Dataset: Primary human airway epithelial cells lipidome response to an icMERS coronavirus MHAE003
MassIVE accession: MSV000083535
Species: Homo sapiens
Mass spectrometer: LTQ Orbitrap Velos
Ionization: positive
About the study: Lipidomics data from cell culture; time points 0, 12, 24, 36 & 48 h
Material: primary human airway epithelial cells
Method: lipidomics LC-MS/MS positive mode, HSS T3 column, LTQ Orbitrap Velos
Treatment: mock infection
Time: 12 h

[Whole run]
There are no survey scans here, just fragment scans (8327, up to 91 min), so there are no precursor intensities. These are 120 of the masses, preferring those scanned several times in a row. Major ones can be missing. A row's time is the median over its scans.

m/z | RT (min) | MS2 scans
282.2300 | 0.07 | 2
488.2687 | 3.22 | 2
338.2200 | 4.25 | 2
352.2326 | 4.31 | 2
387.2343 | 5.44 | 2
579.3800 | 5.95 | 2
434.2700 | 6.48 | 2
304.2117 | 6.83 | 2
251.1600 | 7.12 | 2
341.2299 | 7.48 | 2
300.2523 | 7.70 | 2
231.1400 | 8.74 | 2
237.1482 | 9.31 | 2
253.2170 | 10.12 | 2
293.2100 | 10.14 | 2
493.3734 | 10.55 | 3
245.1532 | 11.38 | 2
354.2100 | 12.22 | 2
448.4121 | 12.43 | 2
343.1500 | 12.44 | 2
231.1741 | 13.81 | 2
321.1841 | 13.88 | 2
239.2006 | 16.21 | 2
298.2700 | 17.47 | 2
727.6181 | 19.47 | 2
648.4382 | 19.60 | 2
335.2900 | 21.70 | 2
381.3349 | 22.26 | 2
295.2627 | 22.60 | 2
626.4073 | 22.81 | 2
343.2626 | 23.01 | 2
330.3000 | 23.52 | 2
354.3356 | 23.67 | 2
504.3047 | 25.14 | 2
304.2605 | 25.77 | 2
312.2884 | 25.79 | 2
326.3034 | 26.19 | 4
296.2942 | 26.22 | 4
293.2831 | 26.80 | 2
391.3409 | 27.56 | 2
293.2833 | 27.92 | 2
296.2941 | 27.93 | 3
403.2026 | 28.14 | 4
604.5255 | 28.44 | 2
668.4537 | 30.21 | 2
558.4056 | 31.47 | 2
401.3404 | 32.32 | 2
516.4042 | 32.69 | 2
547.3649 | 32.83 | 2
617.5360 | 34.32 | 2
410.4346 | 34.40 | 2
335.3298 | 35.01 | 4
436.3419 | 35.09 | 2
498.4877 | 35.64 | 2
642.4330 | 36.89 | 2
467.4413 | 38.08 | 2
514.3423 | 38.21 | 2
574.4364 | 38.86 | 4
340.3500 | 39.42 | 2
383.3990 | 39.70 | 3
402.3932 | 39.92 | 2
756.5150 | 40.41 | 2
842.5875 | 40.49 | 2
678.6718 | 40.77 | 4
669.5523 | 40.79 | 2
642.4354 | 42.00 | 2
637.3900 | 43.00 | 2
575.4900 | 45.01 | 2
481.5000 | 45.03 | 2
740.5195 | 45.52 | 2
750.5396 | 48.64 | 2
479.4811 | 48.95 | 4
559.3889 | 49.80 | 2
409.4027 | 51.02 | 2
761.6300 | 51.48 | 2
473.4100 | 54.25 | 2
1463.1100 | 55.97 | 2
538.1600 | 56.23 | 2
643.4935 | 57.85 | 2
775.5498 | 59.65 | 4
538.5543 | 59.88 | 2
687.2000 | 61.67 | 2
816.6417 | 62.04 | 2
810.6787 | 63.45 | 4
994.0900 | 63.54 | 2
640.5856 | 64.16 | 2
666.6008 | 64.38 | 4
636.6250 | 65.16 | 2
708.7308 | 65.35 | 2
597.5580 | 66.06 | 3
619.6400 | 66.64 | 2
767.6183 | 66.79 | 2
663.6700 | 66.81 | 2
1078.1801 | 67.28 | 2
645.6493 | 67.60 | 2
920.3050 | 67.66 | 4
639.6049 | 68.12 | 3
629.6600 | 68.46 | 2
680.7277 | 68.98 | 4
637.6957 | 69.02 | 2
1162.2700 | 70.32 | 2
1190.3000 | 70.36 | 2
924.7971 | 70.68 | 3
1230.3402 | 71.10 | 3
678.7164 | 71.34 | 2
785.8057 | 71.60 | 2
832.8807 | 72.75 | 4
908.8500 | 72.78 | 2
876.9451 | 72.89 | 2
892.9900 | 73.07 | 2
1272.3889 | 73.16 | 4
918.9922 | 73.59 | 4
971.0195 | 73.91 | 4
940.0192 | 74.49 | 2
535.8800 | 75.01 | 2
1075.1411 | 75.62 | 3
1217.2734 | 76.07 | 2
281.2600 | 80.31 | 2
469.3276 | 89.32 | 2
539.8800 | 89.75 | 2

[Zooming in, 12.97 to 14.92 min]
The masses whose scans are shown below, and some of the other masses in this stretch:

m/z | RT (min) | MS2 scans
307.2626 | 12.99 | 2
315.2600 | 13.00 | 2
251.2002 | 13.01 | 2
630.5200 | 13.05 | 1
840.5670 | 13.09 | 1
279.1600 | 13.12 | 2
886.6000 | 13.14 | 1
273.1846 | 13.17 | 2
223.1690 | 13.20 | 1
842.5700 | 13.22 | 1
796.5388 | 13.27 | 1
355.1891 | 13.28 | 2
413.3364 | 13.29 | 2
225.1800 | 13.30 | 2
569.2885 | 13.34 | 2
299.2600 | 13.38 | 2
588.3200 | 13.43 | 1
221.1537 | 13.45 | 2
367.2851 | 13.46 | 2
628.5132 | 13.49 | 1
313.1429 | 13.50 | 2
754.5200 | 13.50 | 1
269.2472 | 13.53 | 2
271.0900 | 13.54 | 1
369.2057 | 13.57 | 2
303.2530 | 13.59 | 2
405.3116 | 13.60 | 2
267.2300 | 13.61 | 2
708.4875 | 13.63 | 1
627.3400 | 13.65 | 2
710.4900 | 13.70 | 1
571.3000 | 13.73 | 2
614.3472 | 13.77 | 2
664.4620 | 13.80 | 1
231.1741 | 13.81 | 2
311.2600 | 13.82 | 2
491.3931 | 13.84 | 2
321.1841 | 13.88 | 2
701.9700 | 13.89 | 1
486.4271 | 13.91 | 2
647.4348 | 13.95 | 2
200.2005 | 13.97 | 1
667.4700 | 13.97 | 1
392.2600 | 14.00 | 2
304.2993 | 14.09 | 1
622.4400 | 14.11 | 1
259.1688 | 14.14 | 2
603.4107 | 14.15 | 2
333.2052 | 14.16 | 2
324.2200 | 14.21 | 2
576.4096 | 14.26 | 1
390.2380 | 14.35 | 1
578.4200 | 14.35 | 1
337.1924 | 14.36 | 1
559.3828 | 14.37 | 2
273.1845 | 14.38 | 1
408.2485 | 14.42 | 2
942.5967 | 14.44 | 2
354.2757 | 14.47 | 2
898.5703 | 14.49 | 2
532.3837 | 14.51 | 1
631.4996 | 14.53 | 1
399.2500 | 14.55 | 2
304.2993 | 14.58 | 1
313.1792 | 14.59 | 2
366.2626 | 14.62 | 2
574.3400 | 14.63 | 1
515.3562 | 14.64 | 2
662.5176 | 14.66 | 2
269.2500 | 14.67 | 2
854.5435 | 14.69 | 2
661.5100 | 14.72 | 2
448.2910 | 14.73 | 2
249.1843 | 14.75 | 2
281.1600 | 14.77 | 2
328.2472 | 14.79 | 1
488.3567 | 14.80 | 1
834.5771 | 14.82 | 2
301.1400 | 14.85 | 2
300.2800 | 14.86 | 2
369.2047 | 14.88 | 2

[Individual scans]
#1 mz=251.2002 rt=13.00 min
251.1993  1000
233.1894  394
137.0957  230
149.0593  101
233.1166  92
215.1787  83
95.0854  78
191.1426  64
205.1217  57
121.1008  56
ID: Composition C16H27O2+; not identified further. (p = 1.00)

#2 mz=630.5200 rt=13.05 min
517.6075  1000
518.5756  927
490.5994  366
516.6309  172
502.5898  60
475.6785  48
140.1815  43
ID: Reads as inorganic or metal-containing ion. (p = 0.80)

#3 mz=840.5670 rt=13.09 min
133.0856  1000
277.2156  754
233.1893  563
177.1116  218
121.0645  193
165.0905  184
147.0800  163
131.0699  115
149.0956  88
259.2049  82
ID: Likely formula C42H78O15 ([M+NH4]+, ion C42H82NO15+). (p = 0.90).
Possible structures for C42H78O15 [M+NH4]+ (probability): Triton X-100.14, CC(C)(C)CC(C)(C)c1ccc(OCCOCCOCCOCCOCCOCCOCCOCCOCCOCCOCCOCCOCCOCCO)cc1: 45%; CCCCCCCCc1ccc(OCCOCCOCCOCCOCCOCCOCCOCCOCCOCCOCCOCCOCCOCCO)cc1: 15%; none of these: 40%

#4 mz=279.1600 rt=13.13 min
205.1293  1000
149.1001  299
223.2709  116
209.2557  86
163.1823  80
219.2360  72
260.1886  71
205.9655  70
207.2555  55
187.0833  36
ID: Best ion formula, uncertain: C16H23O4+. A better scan would help confirm this. Much of the strong signal is not assigned to this ion.

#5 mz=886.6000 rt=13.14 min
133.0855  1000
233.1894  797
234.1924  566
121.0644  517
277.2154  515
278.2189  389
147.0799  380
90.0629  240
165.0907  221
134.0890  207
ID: Best ion formula, uncertain: C44H86NO16+. What was isolated is the M+2 isotope of that ion. (p = 0.55)

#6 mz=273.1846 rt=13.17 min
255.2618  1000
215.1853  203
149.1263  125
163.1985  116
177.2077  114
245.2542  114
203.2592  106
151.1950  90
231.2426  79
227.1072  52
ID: Composition C18H25O2+; not identified further. A better scan would help confirm this. Much of the strong signal is not assigned to this ion.

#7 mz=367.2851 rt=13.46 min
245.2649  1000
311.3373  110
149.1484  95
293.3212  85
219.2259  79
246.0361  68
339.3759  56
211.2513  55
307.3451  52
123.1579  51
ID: Composition C22H39O4+; not identified further. A better scan would help confirm this. Much of the strong signal is not assigned to this ion.

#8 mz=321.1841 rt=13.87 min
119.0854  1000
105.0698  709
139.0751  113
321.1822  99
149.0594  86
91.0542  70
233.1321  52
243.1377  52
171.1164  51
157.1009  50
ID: Composition C22H25O2+; not identified further. (p = 1.00)

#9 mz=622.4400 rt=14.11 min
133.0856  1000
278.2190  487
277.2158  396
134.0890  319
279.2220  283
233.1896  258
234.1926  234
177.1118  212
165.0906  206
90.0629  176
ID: Likely formula C32H58O10 ([M+NH4]+, ion C32H62NO10+). What was isolated is the M+2 isotope of that ion. (p = 0.79)

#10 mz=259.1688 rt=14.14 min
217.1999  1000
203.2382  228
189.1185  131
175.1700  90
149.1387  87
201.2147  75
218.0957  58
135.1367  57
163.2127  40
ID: Composition C17H23O2+; not identified further. A better scan would help confirm this. Much of the strong signal is not assigned to this ion.

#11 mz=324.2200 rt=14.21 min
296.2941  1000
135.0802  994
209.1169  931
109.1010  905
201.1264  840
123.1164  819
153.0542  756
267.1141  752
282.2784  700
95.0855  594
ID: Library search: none. No formula scored well. Fragments with one fitting formula: 123.1164 C9H15+, 109.1010 C8H13+, 95.0855 C7H11+.

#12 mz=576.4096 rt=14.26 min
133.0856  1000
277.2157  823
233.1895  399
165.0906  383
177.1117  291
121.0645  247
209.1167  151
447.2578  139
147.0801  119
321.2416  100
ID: Tentatively Anapoe-X-114, CC(C)(C)CC(C)(C)c1ccc(OCCOCCOCCOCCOCCOCCOCCOCCO)cc1 (C30H54O9, [M+NH4]+). (p = 0.61).
Possible structures for C30H54O9 [M+NH4]+ (probability): Anapoe-X-114, CC(C)(C)CC(C)(C)c1ccc(OCCOCCOCCOCCOCCOCCOCCOCCO)cc1: 61%; none of these: 39%

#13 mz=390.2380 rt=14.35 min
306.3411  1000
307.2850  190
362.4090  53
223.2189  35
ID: Best ion formula, uncertain: C21H32N3O4+. Another ion of the same compound would help confirm this. Much of the strong signal is not assigned to this ion.

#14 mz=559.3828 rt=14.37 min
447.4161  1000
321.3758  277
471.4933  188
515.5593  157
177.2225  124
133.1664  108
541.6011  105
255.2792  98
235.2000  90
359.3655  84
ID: Composition C30H55O9+; not identified further. A better scan would help confirm this. Much of the strong signal is not assigned to this ion.

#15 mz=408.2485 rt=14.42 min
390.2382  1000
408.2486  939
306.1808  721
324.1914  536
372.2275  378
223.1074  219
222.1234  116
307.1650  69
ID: Best ion formula, uncertain: C21H34N3O5+. (p = 0.83)

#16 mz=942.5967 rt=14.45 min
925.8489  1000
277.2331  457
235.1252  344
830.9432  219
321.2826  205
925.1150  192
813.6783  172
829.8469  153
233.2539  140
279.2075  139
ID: Composition C46H88NO18+; not identified further. A better scan would help confirm this. Much of the strong signal is not assigned to this ion.

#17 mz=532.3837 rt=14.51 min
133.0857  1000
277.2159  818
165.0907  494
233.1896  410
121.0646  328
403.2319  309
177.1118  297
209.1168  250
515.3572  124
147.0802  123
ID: [M+NH4]+ of C28H50O8, probably CC(C)(C)CC(C)(C)c1ccc(OCCOCCOCCOCCOCCOCCOCCO)cc1. (p = 0.74).
Possible structures for C28H50O8 [M+NH4]+ (probability): CC(C)(C)CC(C)(C)c1ccc(OCCOCCOCCOCCOCCOCCOCCO)cc1: 74%; none of these: 26%

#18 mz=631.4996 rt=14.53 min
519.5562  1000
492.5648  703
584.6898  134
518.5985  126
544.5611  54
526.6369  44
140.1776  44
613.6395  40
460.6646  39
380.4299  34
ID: Reads as inorganic or metal-containing ion. (p = 0.65)

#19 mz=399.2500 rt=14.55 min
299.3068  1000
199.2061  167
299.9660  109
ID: Composition C18H40O7P+; not identified further. A better scan would help confirm this. Much of the strong signal is not assigned to this ion.

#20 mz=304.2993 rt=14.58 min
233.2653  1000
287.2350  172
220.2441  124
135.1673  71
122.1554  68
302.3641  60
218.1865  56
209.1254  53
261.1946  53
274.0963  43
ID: Best ion formula, uncertain: C21H38N+. A better scan would help confirm this. Much of the strong signal is not assigned to this ion.

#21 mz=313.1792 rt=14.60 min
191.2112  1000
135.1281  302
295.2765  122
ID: Composition C20H25O3+; not identified further. A better scan would help confirm this. Much of the strong signal is not assigned to this ion.

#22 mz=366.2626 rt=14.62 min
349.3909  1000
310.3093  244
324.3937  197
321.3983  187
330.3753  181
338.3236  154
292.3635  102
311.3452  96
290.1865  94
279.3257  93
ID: Best ion formula, uncertain: C21H36NO4+. A better scan would help confirm this. Much of the strong signal is not assigned to this ion.

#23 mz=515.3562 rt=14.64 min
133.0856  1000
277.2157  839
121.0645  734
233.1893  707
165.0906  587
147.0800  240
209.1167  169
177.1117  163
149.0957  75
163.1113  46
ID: Tentatively CC(C)(C)CC(C)(C)c1ccc(OCCOCCOCCOCCOCCOCCOCCO)cc1 (C28H50O8, [M+H]+). (p = 0.67). Class: Benzene and substituted derivatives.
Possible structures for C28H50O8 [M+H]+ (probability): CC(C)(C)CC(C)(C)c1ccc(OCCOCCOCCOCCOCCOCCOCCO)cc1: 67%; CCCCCCCCc1ccc(OCCOCCOCCOCCOCCOCCOCCO)cc1: 3%; none of these: 30%

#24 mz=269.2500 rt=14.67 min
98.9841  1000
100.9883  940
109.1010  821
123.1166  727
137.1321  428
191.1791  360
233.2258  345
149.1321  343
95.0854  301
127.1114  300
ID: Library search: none. No formula scored well.

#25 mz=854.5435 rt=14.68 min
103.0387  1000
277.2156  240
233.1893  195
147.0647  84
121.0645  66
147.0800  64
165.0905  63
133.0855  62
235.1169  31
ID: Tentatively CCCCCCCCc1ccc(OCCOCCOCCOCCOCCOCCOCCOCCOCCOCCOCCOCCOCCOCC(=O)O)cc1 or a related isomer (C42H76O16, [M+NH4]+). (p = 0.51)

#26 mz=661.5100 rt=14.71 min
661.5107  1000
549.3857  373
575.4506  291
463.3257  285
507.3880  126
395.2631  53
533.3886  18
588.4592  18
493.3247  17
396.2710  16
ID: Reads as inorganic or metal-containing ion. A better scan would help confirm this. (p = 0.63)

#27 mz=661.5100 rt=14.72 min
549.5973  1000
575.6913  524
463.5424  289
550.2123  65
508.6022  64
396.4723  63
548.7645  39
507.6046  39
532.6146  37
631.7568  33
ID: Reads as inorganic or metal-containing ion. (p = 0.65)

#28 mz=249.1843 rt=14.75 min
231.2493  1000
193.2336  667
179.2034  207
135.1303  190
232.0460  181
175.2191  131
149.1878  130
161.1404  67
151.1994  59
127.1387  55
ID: Composition C16H25O2+; not identified further. A better scan would help confirm this. Much of the strong signal is not assigned to this ion.

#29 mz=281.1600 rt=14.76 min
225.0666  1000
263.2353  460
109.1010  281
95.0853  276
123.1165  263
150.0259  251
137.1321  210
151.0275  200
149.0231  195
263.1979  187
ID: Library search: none. No formula scored well.

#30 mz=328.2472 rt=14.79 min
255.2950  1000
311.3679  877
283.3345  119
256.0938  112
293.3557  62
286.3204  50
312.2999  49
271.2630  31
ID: Composition C18H34NO4+; not identified further. A better scan would help confirm this. Much of the strong signal is not assigned to this ion.

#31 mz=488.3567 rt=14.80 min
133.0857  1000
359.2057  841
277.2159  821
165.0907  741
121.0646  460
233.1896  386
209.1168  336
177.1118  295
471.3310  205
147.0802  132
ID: [M+NH4]+ of C26H46O7, probably CC(C)(C)CC(C)(C)c1ccc(OCCOCCOCCOCCOCCOCCO)cc1. (p = 0.73).
Possible structures for C26H46O7 [M+NH4]+ (probability): CC(C)(C)CC(C)(C)c1ccc(OCCOCCOCCOCCOCCOCCO)cc1: 73%; none of these: 27%

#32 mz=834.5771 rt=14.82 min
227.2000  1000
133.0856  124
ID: Tentatively CCCCCCCCCCCC(=O)OCCOCCOCCOCCOCCOCCOCCOCCOCCOCCOCCOCCOCCOCCO or a related isomer (C40H80O16, [M+NH4]+). (p = 0.51)

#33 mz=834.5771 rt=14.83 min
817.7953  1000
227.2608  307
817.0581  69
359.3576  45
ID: Best ion formula, uncertain: C40H84NO16+. A better scan would help confirm this. Much of the strong signal is not assigned to this ion.

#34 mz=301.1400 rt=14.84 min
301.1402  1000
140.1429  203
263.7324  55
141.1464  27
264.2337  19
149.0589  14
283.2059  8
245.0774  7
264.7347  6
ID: Best ion formula, uncertain: C16H22NaO4+. A better scan would help confirm this.

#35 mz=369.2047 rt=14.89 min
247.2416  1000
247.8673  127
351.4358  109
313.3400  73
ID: Composition C23H29O4+; not identified further. A better scan would help confirm this. Much of the strong signal is not assigned to this ion.

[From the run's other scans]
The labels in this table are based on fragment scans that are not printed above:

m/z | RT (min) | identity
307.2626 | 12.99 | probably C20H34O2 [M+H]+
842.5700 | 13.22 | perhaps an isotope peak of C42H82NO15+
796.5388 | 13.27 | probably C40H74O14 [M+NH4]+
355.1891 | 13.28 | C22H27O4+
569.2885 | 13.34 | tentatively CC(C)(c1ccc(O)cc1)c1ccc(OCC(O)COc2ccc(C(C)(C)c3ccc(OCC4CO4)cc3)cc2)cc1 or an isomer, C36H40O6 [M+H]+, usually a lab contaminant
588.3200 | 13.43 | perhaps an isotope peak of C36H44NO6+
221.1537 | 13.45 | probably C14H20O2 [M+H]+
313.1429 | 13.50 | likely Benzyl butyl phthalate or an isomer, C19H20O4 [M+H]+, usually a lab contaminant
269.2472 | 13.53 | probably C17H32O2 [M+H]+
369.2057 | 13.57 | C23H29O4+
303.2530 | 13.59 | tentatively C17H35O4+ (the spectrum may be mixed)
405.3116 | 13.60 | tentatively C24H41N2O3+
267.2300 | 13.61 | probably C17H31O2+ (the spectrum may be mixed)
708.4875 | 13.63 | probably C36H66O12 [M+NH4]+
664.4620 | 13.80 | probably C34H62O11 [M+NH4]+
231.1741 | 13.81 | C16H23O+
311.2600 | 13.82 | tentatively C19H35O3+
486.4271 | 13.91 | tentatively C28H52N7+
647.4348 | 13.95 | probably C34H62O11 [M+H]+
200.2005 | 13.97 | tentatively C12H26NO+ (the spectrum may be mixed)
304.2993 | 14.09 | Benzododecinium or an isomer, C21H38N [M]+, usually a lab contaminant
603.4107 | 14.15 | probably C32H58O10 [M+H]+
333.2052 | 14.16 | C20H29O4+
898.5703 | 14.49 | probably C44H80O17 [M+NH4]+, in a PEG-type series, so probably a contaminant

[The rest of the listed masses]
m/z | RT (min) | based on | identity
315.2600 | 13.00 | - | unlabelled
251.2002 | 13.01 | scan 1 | C16H27O2+
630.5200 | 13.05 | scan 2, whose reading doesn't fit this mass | unlabelled
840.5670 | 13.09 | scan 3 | probably C42H78O15 [M+NH4]+
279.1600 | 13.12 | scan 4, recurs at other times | tentatively C16H23O4+ (the spectrum may be mixed) (perhaps background, or a peak's tail)
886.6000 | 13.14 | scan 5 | perhaps an isotope peak of C44H86NO16+
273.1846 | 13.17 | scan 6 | probably C18H25O2+ (the spectrum may be mixed)
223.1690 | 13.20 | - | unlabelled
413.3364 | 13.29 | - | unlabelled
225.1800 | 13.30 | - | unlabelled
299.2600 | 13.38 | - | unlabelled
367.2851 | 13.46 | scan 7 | probably C22H39O4+ (the spectrum may be mixed)
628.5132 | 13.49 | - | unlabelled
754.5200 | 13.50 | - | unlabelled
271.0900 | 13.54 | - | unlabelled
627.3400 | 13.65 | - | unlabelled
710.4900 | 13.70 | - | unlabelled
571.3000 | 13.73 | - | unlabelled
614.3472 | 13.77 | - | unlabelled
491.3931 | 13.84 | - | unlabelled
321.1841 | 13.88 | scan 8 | C22H25O2+
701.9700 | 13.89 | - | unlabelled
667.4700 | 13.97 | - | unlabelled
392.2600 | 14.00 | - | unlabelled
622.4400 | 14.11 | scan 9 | perhaps an isotope peak of C32H62NO10+
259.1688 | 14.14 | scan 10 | probably C17H23O2+ (the spectrum may be mixed)
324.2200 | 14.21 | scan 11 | unlabelled
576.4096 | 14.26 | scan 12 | tentatively Anapoe-X-114, C30H54O9 [M+NH4]+, usually a lab contaminant
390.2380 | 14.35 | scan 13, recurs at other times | tentatively C21H32N3O4+ (the spectrum may be mixed) (perhaps background, or a peak's tail)
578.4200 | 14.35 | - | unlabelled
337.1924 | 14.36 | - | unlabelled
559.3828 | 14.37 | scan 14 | probably C30H55O9+ (the spectrum may be mixed)
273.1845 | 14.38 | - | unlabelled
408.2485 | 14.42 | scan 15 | tentatively C21H34N3O5+
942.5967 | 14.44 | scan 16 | probably C46H88NO18+ (the spectrum may be mixed)
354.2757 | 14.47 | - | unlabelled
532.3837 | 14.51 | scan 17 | likely CC(C)(C)CC(C)(C)c1ccc(OCCOCCOCCOCCOCCOCCOCCO)cc1, C28H50O8 [M+NH4]+, usually a lab contaminant
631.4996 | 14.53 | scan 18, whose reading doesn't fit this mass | unlabelled
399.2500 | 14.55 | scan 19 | probably C18H40O7P+ (the spectrum may be mixed)
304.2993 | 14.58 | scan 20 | tentatively C21H38N+ (the spectrum may be mixed)
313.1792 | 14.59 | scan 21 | probably C20H25O3+ (the spectrum may be mixed)
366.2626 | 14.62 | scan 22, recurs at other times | tentatively C21H36NO4+ (the spectrum may be mixed) (perhaps background, or a peak's tail)
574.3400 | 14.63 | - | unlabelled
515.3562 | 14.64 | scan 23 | tentatively CC(C)(C)CC(C)(C)c1ccc(OCCOCCOCCOCCOCCOCCOCCO)cc1, C28H50O8 [M+H]+, usually a lab contaminant
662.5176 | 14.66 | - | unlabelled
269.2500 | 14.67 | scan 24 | unlabelled
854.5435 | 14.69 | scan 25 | tentatively CCCCCCCCc1ccc(OCCOCCOCCOCCOCCOCCOCCOCCOCCOCCOCCOCCOCCOCC(=O)O)cc1 or an isomer, C42H76O16 [M+NH4]+, usually a lab contaminant
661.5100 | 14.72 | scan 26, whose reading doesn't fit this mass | unlabelled
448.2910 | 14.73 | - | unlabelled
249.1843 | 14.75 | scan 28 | probably C16H25O2+ (the spectrum may be mixed)
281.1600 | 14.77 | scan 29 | unlabelled
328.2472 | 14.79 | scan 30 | probably C18H34NO4+ (the spectrum may be mixed)
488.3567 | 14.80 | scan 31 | likely CC(C)(C)CC(C)(C)c1ccc(OCCOCCOCCOCCOCCOCCO)cc1, C26H46O7 [M+NH4]+, usually a lab contaminant
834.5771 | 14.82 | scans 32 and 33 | tentatively CCCCCCCCCCCC(=O)OCCOCCOCCOCCOCCOCCOCCOCCOCCOCCOCCOCCOCCOCCO or an isomer, C40H80O16 [M+NH4]+, usually a lab contaminant
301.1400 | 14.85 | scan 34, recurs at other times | tentatively C16H22NaO4+ (perhaps background, or a peak's tail)
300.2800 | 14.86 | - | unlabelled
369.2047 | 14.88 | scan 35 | probably C23H29O4+ (the spectrum may be mixed)